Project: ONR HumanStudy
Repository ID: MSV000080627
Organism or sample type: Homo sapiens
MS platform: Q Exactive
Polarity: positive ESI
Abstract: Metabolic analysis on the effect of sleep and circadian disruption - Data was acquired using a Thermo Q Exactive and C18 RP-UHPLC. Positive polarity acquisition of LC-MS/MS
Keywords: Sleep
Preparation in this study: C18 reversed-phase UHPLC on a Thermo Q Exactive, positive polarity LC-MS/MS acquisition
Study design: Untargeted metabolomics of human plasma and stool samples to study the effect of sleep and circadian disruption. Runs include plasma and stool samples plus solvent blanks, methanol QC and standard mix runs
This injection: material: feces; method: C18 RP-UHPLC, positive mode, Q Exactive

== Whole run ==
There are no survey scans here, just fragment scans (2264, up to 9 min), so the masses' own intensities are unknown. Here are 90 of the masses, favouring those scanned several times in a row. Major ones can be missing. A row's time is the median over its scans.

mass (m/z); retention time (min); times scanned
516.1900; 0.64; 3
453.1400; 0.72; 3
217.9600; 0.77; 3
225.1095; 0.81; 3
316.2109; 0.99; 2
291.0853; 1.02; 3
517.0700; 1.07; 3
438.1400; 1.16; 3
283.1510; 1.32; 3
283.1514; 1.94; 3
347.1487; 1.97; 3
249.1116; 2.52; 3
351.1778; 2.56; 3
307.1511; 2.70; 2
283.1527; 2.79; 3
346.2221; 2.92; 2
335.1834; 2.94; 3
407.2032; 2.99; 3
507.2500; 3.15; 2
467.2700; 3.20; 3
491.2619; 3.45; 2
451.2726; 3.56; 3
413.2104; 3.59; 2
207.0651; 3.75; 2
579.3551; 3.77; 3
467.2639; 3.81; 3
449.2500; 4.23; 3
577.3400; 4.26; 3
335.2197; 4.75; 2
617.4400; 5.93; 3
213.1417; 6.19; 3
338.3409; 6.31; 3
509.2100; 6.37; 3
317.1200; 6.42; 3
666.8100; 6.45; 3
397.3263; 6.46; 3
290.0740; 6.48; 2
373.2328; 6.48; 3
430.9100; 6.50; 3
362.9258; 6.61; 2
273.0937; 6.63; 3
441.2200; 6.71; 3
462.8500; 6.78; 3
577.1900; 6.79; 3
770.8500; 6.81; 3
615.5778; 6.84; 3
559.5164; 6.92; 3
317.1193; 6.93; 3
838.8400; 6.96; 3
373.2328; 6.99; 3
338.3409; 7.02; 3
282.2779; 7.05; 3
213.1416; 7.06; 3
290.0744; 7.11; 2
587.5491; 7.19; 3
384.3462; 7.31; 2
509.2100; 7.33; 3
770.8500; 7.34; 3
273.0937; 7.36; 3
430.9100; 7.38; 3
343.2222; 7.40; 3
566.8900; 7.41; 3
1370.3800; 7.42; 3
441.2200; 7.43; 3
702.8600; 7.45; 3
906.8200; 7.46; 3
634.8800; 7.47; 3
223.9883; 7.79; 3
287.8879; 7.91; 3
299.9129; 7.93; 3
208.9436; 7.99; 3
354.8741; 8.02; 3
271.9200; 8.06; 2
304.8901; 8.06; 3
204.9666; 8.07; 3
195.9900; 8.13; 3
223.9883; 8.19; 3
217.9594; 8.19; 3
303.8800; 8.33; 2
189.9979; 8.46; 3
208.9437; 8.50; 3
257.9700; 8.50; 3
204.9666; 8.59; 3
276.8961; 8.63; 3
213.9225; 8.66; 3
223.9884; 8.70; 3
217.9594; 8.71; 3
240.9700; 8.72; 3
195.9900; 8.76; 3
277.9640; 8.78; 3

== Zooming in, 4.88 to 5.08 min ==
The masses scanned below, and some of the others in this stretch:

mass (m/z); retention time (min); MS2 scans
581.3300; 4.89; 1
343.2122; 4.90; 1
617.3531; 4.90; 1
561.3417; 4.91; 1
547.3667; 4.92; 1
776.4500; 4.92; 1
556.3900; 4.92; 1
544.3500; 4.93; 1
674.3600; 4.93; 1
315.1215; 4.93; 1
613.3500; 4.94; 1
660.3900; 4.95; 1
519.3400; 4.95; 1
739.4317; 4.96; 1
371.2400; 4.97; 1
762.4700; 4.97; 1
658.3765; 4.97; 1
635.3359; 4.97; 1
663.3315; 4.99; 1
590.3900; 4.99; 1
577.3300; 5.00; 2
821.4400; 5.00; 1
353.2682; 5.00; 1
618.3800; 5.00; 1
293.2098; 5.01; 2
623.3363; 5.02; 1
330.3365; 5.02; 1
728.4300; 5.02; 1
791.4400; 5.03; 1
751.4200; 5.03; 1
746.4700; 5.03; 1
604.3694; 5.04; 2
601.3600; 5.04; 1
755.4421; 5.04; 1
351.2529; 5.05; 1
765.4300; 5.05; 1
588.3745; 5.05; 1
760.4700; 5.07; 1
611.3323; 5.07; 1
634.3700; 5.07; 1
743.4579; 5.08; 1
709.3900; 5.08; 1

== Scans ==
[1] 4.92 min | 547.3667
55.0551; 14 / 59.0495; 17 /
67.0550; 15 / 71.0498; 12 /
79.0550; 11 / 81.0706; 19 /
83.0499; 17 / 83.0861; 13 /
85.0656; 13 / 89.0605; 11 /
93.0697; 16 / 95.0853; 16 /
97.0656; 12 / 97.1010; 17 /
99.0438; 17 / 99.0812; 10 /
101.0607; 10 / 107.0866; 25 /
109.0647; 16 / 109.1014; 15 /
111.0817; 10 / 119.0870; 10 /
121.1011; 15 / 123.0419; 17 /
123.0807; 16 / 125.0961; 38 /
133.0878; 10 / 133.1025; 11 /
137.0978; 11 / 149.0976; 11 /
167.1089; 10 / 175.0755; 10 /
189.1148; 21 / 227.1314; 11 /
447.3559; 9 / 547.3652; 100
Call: Ion formula probably C22H47N10O6+. The call may need more than this one scan. (p = 0.51).
Peak formulas, by exact mass:
- m/z 55.0551 C4H7+
- m/z 59.0495 C3H7O+
- m/z 67.0550 C5H7+
- m/z 71.0498 C4H7O+
- m/z 79.0550 C6H7+
- m/z 81.0706 C6H9+
- m/z 83.0499 C5H7O+
- m/z 83.0861 C6H11+
- m/z 85.0656 C5H9O+
- m/z 93.0697 C7H9+
- m/z 95.0853 C7H11+
- m/z 97.0656 C6H9O+
- m/z 97.1010 C7H13+
- m/z 99.0438 C5H7O2+
- m/z 99.0812 C6H11O+
- m/z 101.0607 C5H9O2+
- m/z 107.0866 C8H11+
- m/z 109.0647 C7H9O+
- m/z 109.1014 C8H13+
- m/z 111.0817 C7H11O+
- m/z 119.0870 C9H11+
- m/z 121.1011 C9H13+
- m/z 133.1025 C10H13+
- m/z 149.0976 C10H13O+
- m/z 175.0755 C11H11O2+
- m/z 447.3559 C18H43N10O3+
- m/z 547.3652 C22H47N10O6+ (precursor)
Candidates for C11H23N5O3 [2M+H]+, with the chance of each:
- Valylarginine, CC(C)C(N)C(=O)NC(CCCNC(=N)N)C(=O)O (17%)
- none of these (83%)

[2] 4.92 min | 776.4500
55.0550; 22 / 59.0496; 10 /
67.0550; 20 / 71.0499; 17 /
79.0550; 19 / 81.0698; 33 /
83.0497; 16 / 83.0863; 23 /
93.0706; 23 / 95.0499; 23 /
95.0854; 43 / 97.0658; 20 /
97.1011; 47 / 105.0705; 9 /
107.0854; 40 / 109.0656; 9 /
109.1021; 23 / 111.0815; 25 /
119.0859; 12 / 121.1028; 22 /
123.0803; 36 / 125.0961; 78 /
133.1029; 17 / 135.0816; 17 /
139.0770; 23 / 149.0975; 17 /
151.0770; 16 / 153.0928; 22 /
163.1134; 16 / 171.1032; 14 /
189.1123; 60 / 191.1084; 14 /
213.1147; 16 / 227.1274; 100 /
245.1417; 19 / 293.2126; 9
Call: By mass alone: 121.1028 C9H13+, 119.0859 C9H11+, 109.1021 C8H13+, 105.0705 C8H9+, 97.1011 C7H13+, 93.0706 C7H9+, 83.0863 C6H11+, 79.0550 C6H7+, 67.0550 C5H7+, 59.0496 C3H7O+, 55.0550 C4H7+.

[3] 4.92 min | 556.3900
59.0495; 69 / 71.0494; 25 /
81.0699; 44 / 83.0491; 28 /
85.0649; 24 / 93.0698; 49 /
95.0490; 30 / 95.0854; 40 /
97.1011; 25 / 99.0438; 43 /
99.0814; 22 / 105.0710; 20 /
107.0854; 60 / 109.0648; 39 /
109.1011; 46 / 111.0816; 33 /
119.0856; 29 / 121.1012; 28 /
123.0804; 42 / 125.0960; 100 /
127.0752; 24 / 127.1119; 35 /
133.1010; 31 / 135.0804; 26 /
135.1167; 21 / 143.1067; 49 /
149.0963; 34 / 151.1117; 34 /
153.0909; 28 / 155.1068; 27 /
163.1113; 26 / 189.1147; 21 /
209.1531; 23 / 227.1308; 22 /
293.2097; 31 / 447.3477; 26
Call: By mass alone: 111.0816 C7H11O+, 97.1011 C7H13+, 59.0495 C3H7O+.

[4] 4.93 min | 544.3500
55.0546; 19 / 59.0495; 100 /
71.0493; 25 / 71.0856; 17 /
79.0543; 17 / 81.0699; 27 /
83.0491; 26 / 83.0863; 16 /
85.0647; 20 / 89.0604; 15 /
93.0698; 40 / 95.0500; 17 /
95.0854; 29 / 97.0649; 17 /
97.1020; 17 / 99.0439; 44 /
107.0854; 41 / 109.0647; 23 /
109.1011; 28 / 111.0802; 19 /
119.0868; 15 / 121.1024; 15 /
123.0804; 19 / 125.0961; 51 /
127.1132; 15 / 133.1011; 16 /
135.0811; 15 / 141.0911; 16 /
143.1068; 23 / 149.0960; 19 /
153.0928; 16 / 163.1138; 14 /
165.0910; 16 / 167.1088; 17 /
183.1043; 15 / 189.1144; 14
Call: C28H50NO9+; most likely C28H46O9 as [M+NH4]+. No structure assigned. (p = 0.81).
Peak formulas, by exact mass:
- m/z 55.0546 C4H7+
- m/z 59.0495 C3H7O+
- m/z 71.0493 C4H7O+
- m/z 71.0856 C5H11+
- m/z 79.0543 C6H7+
- m/z 81.0699 C6H9+
- m/z 83.0491 C5H7O+
- m/z 83.0863 C6H11+
- m/z 85.0647 C5H9O+
- m/z 89.0604 C4H9O2+
- m/z 93.0698 C7H9+
- m/z 95.0500 C6H7O+
- m/z 95.0854 C7H11+
- m/z 97.0649 C6H9O+
- m/z 97.1020 C7H13+
- m/z 99.0439 C5H7O2+
- m/z 107.0854 C8H11+
- m/z 109.0647 C7H9O+
- m/z 109.1011 C8H13+
- m/z 111.0802 C7H11O+
- m/z 119.0868 C9H11+
- m/z 121.1024 C9H13+
- m/z 127.1132 C8H15O+
- m/z 133.1011 C10H13+
- m/z 135.0811 C9H11O+
- m/z 141.0911 C8H13O2+
- m/z 143.1068 C8H15O2+
- m/z 149.0960 C10H13O+
- m/z 165.0910 C10H13O2+

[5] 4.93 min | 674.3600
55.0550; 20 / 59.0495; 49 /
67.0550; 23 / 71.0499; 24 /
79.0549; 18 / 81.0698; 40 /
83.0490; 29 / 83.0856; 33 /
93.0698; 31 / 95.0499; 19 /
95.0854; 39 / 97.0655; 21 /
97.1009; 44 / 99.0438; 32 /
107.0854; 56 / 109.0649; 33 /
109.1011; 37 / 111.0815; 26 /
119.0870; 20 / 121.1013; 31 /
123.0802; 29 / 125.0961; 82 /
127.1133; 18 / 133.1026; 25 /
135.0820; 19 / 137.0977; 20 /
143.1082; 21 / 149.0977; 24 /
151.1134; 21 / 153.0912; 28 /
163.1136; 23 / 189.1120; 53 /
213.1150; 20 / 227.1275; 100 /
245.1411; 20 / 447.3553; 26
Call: By mass alone: 143.1082 C8H15O2+, 127.1133 C8H15O+, 97.1009 C7H13+, 83.0856 C6H11+, 79.0549 C6H7+, 67.0550 C5H7+, 59.0495 C3H7O+, 55.0550 C4H7+.

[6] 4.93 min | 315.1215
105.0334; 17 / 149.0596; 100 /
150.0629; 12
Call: [M+H]+ of C18H18O5, probably Diethylene glycol dibenzoate, O=C(OCCOCCOC(=O)c1ccccc1)c1ccccc1. (p = 0.84).
Peak formulas, by exact mass:
- m/z 105.0334 C7H5O+ benzoyl
- m/z 149.0596 C9H9O2+
Candidates for C18H18O5 [M+H]+, with the chance of each:
- Diethylene glycol dibenzoate, O=C(OCCOCCOC(=O)c1ccccc1)c1ccccc1 (84%)
- none of these (16%)

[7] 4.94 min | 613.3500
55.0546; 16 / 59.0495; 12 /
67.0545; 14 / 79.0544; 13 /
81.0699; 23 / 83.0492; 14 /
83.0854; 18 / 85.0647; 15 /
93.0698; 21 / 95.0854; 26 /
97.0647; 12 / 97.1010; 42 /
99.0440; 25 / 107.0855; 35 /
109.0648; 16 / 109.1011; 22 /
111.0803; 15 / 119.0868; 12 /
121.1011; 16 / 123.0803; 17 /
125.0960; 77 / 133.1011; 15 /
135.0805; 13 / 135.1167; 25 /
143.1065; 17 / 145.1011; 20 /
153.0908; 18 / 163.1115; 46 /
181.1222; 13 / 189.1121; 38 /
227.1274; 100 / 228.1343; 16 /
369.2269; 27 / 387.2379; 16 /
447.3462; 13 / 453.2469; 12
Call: Ion formula probably C32H53O11+. Another ion of the same compound would help confirm this. (p = 0.69).
Peak formulas, by exact mass:
- m/z 55.0546 C4H7+
- m/z 59.0495 C3H7O+
- m/z 67.0545 C5H7+
- m/z 79.0544 C6H7+
- m/z 81.0699 C6H9+
- m/z 83.0492 C5H7O+
- m/z 83.0854 C6H11+
- m/z 85.0647 C5H9O+
- m/z 93.0698 C7H9+
- m/z 95.0854 C7H11+
- m/z 97.0647 C6H9O+
- m/z 97.1010 C7H13+
- m/z 99.0440 C5H7O2+
- m/z 107.0855 C8H11+
- m/z 109.0648 C7H9O+
- m/z 109.1011 C8H13+
- m/z 111.0803 C7H11O+
- m/z 119.0868 C9H11+
- m/z 121.1011 C9H13+
- m/z 133.1011 C10H13+
- m/z 135.0805 C9H11O+
- m/z 135.1167 C10H15+
- m/z 143.1065 C8H15O2+
- m/z 145.1011 C11H13+
- m/z 153.0908 C9H13O2+
- m/z 163.1115 C11H15O+
- m/z 181.1222 C11H17O2+
- m/z 189.1121 C9H17O4+
- m/z 227.1274 C12H19O4+
- m/z 369.2269 C20H33O6+
- m/z 387.2379 C20H35O7+
- m/z 447.3462 C28H47O4+
- m/z 453.2469 C24H37O8+

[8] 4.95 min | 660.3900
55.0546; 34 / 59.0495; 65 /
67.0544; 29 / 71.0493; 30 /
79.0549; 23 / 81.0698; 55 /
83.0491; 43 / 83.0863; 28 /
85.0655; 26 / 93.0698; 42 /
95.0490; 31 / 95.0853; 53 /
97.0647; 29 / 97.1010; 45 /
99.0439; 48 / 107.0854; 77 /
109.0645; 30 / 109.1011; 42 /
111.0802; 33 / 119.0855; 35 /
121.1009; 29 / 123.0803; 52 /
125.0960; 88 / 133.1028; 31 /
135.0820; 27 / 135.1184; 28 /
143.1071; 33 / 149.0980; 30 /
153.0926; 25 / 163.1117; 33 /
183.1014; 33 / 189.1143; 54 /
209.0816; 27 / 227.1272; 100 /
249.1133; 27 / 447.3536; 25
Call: By mass alone: 135.1184 C10H15+, 97.1010 C7H13+, 83.0863 C6H11+, 79.0549 C6H7+, 67.0544 C5H7+, 59.0495 C3H7O+, 55.0546 C4H7+.

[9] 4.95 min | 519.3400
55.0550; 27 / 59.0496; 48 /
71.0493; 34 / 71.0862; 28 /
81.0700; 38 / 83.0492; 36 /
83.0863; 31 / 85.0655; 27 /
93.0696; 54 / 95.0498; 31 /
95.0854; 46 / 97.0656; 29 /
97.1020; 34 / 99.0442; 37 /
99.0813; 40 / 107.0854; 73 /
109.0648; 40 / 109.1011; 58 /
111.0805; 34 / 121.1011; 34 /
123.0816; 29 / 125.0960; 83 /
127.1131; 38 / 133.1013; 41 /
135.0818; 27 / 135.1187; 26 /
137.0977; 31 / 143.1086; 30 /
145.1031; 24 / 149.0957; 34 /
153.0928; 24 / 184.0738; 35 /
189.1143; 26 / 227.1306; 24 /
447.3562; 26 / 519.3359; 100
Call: By mass alone: 137.0977 C9H13O+, 127.1131 C8H15O+, 97.1020 C7H13+, 83.0863 C6H11+, 71.0862 C5H11+, 59.0496 C3H7O+, 55.0550 C4H7+.

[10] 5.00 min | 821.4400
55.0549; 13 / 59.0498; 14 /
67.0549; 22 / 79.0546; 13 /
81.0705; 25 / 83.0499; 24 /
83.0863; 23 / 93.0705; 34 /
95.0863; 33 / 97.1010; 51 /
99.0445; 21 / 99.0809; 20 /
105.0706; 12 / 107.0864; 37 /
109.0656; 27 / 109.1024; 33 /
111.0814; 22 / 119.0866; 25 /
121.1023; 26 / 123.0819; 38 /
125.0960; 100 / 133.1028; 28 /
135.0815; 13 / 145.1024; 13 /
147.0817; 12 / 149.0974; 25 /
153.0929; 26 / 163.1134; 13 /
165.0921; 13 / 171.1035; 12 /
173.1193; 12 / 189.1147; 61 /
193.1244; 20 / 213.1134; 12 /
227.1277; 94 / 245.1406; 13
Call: By mass alone: 121.1023 C9H13+, 109.1024 C8H13+, 107.0864 C8H11+, 97.1010 C7H13+, 95.0863 C7H11+, 93.0705 C7H9+, 83.0863 C6H11+, 81.0705 C6H9+, 79.0546 C6H7+, 67.0549 C5H7+, 59.0498 C3H7O+, 55.0549 C4H7+.

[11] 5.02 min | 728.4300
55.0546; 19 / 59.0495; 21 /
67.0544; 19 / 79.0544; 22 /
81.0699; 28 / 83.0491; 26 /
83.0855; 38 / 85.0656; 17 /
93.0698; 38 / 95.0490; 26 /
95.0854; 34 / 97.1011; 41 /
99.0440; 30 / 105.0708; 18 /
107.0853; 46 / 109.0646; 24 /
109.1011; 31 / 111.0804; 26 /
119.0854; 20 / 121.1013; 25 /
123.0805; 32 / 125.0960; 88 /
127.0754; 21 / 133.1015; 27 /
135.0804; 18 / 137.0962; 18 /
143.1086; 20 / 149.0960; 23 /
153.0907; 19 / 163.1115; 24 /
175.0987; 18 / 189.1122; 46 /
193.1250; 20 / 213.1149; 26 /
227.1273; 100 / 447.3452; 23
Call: By mass alone: 133.1015 C10H13+, 121.1013 C9H13+, 97.1011 C7H13+, 83.0855 C6H11+, 79.0544 C6H7+, 67.0544 C5H7+, 59.0495 C3H7O+, 55.0546 C4H7+. Candidate ion formulas, none certain: C34H67NO13P+, score 0.13.

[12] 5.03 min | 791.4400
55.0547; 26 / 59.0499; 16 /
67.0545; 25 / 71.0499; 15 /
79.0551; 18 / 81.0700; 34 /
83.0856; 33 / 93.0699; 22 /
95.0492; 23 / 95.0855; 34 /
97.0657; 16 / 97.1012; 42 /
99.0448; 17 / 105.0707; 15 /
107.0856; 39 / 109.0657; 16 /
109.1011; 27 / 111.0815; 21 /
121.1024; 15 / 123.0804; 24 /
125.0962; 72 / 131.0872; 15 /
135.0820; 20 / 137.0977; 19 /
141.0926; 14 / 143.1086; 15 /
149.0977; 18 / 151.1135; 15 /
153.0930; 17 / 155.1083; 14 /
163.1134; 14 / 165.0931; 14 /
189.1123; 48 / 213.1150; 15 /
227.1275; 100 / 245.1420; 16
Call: By mass alone: 155.1083 C9H15O2+, 141.0926 C8H13O2+, 137.0977 C9H13O+, 121.1024 C9H13+, 97.1012 C7H13+, 83.0856 C6H11+, 79.0551 C6H7+, 67.0545 C5H7+, 59.0499 C3H7O+, 55.0547 C4H7+.

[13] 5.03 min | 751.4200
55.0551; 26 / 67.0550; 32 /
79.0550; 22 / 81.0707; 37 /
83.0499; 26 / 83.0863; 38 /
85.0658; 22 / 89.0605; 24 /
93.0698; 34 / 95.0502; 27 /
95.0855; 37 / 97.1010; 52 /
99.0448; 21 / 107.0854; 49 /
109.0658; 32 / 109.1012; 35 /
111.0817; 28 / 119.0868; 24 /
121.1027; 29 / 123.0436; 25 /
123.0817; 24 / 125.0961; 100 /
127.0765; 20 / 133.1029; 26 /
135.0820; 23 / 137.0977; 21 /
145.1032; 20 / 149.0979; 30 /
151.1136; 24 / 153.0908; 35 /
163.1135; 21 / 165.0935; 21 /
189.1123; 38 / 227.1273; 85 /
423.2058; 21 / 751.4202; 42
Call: By mass alone: 137.0977 C9H13O+, 127.0765 C7H11O2+, 121.1027 C9H13+, 111.0817 C7H11O+, 97.1010 C7H13+, 89.0605 C4H9O2+, 83.0863 C6H11+, 81.0707 C6H9+, 79.0550 C6H7+, 67.0550 C5H7+, 55.0551 C4H7+.

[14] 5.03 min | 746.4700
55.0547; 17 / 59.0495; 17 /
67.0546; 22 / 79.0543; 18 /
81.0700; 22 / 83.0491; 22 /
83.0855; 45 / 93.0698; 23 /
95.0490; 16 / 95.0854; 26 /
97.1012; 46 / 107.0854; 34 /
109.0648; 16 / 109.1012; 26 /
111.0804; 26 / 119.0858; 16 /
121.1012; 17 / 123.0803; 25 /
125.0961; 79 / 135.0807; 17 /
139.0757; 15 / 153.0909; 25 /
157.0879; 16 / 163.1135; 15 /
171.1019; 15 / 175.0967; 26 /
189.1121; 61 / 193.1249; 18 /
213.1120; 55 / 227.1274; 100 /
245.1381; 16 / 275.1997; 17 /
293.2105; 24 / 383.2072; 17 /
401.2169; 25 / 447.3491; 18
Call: By mass alone: 119.0858 C9H11+, 97.1012 C7H13+, 83.0855 C6H11+, 67.0546 C5H7+, 59.0495 C3H7O+, 55.0547 C4H7+.

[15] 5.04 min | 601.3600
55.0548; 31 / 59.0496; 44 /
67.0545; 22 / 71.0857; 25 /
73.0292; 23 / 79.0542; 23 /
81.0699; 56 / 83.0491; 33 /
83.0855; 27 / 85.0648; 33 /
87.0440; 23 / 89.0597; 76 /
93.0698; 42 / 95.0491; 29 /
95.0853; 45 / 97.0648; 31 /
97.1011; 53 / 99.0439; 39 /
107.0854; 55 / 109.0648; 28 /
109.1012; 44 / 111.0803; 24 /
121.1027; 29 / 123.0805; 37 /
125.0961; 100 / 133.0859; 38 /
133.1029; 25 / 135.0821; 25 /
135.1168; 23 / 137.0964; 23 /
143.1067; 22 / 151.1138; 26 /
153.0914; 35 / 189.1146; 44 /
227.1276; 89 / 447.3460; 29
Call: C31H53O11+; most likely C31H52O11 as [M+H]+. No structure assigned. Another ion of the same compound would help confirm this. (p = 0.74).
Peak formulas, by exact mass:
- m/z 55.0548 C4H7+
- m/z 59.0496 C3H7O+
- m/z 67.0545 C5H7+
- m/z 71.0857 C5H11+
- m/z 73.0292 C3H5O2+
- m/z 79.0542 C6H7+
- m/z 81.0699 C6H9+
- m/z 83.0491 C5H7O+
- m/z 83.0855 C6H11+
- m/z 85.0648 C5H9O+
- m/z 87.0440 C4H7O2+
- m/z 89.0597 C4H9O2+
- m/z 93.0698 C7H9+
- m/z 95.0491 C6H7O+
- m/z 95.0853 C7H11+
- m/z 97.0648 C6H9O+
- m/z 97.1011 C7H13+
- m/z 99.0439 C5H7O2+
- m/z 107.0854 C8H11+
- m/z 109.0648 C7H9O+
- m/z 109.1012 C8H13+
- m/z 111.0803 C7H11O+
- m/z 121.1027 C9H13+
- m/z 133.0859 C6H13O3+
- m/z 135.0821 C9H11O+
- m/z 135.1168 C10H15+
- m/z 137.0964 C9H13O+
- m/z 143.1067 C8H15O2+
- m/z 153.0914 C9H13O2+
- m/z 227.1276 C12H19O4+
- m/z 447.3460 C28H47O4+

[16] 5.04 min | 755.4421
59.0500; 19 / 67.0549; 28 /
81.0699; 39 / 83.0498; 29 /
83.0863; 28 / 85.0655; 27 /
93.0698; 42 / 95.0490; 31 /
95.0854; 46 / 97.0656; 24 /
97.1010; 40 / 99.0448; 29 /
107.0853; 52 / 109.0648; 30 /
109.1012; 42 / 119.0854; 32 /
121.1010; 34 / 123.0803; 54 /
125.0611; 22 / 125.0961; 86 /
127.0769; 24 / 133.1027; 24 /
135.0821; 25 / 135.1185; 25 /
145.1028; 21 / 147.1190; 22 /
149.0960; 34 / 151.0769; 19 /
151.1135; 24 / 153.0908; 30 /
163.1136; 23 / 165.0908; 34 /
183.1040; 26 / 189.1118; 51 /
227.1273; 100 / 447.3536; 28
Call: By mass alone: 127.0769 C7H11O2+, 125.0611 C7H9O2+, 97.1010 C7H13+, 83.0863 C6H11+, 67.0549 C5H7+, 59.0500 C3H7O+. Candidate ion formulas, none certain: C36H67O16+, score 0.17.

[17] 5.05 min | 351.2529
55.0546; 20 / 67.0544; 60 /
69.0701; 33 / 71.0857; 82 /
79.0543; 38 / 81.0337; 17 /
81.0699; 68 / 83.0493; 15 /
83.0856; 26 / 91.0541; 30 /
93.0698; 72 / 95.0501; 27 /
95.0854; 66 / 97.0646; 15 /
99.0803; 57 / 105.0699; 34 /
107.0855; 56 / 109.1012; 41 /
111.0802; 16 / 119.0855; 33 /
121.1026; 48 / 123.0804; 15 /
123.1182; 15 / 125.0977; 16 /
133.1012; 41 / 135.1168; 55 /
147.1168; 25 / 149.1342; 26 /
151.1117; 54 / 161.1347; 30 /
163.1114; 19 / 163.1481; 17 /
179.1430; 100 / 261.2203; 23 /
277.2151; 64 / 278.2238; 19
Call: Candidate ion formulas, none certain: C21H35O4+, score 0.63. The first would be C21H34O4 as [M+H]+. Under C21H35O4+: peaks explained: 277.2151 C18H29O2+, 261.2203 C18H29O+, 179.1430 C12H19O+, 163.1481 C12H19+, 163.1114 C11H15O+, 151.1117 C10H15O+, 147.1168 C11H15+, 135.1168 C10H15+, 133.1012 C10H13+, 123.1182 C9H15+, 121.1026 C9H13+, 119.0855 C9H11+, 111.0802 C7H11O+, 109.1012 C8H13+, 107.0855 C8H11+, 105.0699 C8H9+, 99.0803 C6H11O+, 97.0646 C6H9O+, 95.0854 C7H11+, 95.0501 C6H7O+, 93.0698 C7H9+, 91.0541 C7H7+, 83.0856 C6H11+, 83.0493 C5H7O+, 81.0699 C6H9+, 81.0337 C5H5O+, 79.0543 C6H7+, 71.0857 C5H11+, 69.0701 C5H9+, 67.0544 C5H7+, 55.0546 C4H7+. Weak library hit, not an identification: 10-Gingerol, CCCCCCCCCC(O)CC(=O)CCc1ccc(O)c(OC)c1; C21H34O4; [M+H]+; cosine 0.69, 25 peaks.

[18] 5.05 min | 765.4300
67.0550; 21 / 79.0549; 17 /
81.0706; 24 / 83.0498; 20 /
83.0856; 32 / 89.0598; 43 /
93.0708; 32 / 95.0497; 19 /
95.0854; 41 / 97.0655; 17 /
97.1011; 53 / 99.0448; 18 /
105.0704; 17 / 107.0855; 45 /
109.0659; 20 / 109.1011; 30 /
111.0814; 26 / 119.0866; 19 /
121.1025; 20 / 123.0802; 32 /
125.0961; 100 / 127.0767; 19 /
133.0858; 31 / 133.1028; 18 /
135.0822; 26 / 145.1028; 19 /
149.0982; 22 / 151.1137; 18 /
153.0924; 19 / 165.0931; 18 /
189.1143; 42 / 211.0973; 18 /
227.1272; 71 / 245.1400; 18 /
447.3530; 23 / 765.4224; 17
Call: Ion formula probably C39H66NaO13+. A better scan would help confirm this. (p = 0.63).
Peak formulas, by exact mass:
- m/z 67.0550 C5H7+
- m/z 79.0549 C6H7+
- m/z 81.0706 C6H9+
- m/z 83.0498 C5H7O+
- m/z 83.0856 C6H11+
- m/z 89.0598 C4H9O2+
- m/z 93.0708 C7H9+
- m/z 95.0497 C6H7O+
- m/z 95.0854 C7H11+
- m/z 97.0655 C6H9O+
- m/z 97.1011 C7H13+
- m/z 99.0448 C5H7O2+
- m/z 105.0704 C8H9+
- m/z 107.0855 C8H11+
- m/z 109.0659 C7H9O+
- m/z 109.1011 C8H13+
- m/z 111.0814 C7H11O+
- m/z 119.0866 C9H11+
- m/z 121.1025 C9H13+
- m/z 127.0767 C7H11O2+
- m/z 133.0858 C6H13O3+
- m/z 133.1028 C10H13+
- m/z 153.0924 C9H13O2+
- m/z 211.0973 C11H15O4+
- m/z 245.1400 C12H21O5+

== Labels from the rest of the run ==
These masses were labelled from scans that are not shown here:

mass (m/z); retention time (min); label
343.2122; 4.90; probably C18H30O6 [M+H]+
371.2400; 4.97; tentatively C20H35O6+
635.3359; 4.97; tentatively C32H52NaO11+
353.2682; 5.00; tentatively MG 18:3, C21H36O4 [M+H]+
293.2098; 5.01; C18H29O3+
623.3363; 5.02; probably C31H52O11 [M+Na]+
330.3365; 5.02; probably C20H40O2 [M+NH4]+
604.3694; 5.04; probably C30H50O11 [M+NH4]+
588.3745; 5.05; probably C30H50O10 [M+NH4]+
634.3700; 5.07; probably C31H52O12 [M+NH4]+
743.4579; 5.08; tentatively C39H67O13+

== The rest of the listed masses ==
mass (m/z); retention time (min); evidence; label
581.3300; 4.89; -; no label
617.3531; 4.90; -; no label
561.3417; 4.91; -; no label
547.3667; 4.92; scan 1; tentatively C22H47N10O6+
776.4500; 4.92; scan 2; no label
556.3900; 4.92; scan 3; no label
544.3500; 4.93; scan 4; probably C28H46O9 [M+NH4]+
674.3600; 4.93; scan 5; no label
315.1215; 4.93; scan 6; likely Diethylene glycol dibenzoate, C18H18O5 [M+H]+, usually a lab contaminant
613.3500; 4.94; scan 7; tentatively C32H53O11+
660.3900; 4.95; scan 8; no label
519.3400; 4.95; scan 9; no label
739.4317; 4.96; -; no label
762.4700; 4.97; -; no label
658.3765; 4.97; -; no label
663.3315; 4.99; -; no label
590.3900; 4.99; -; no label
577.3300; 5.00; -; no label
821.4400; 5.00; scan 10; no label
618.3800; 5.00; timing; probably [M+NH4]+ of the molecule that gives 623.3363 (C31H52O11)
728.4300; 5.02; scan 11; no label
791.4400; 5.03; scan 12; no label
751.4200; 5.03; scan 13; no label
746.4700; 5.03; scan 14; no label
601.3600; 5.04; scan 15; probably C31H52O11 [M+H]+
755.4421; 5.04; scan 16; no label
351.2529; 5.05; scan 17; no label
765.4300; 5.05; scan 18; tentatively C39H66NaO13+
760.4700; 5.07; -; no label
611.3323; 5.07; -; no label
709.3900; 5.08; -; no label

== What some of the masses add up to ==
- At 5.02 min, 2 masses probably come from one molecule, C31H52O11: 623.3363 [M+Na]+ and 618.3800 [M+NH4]+.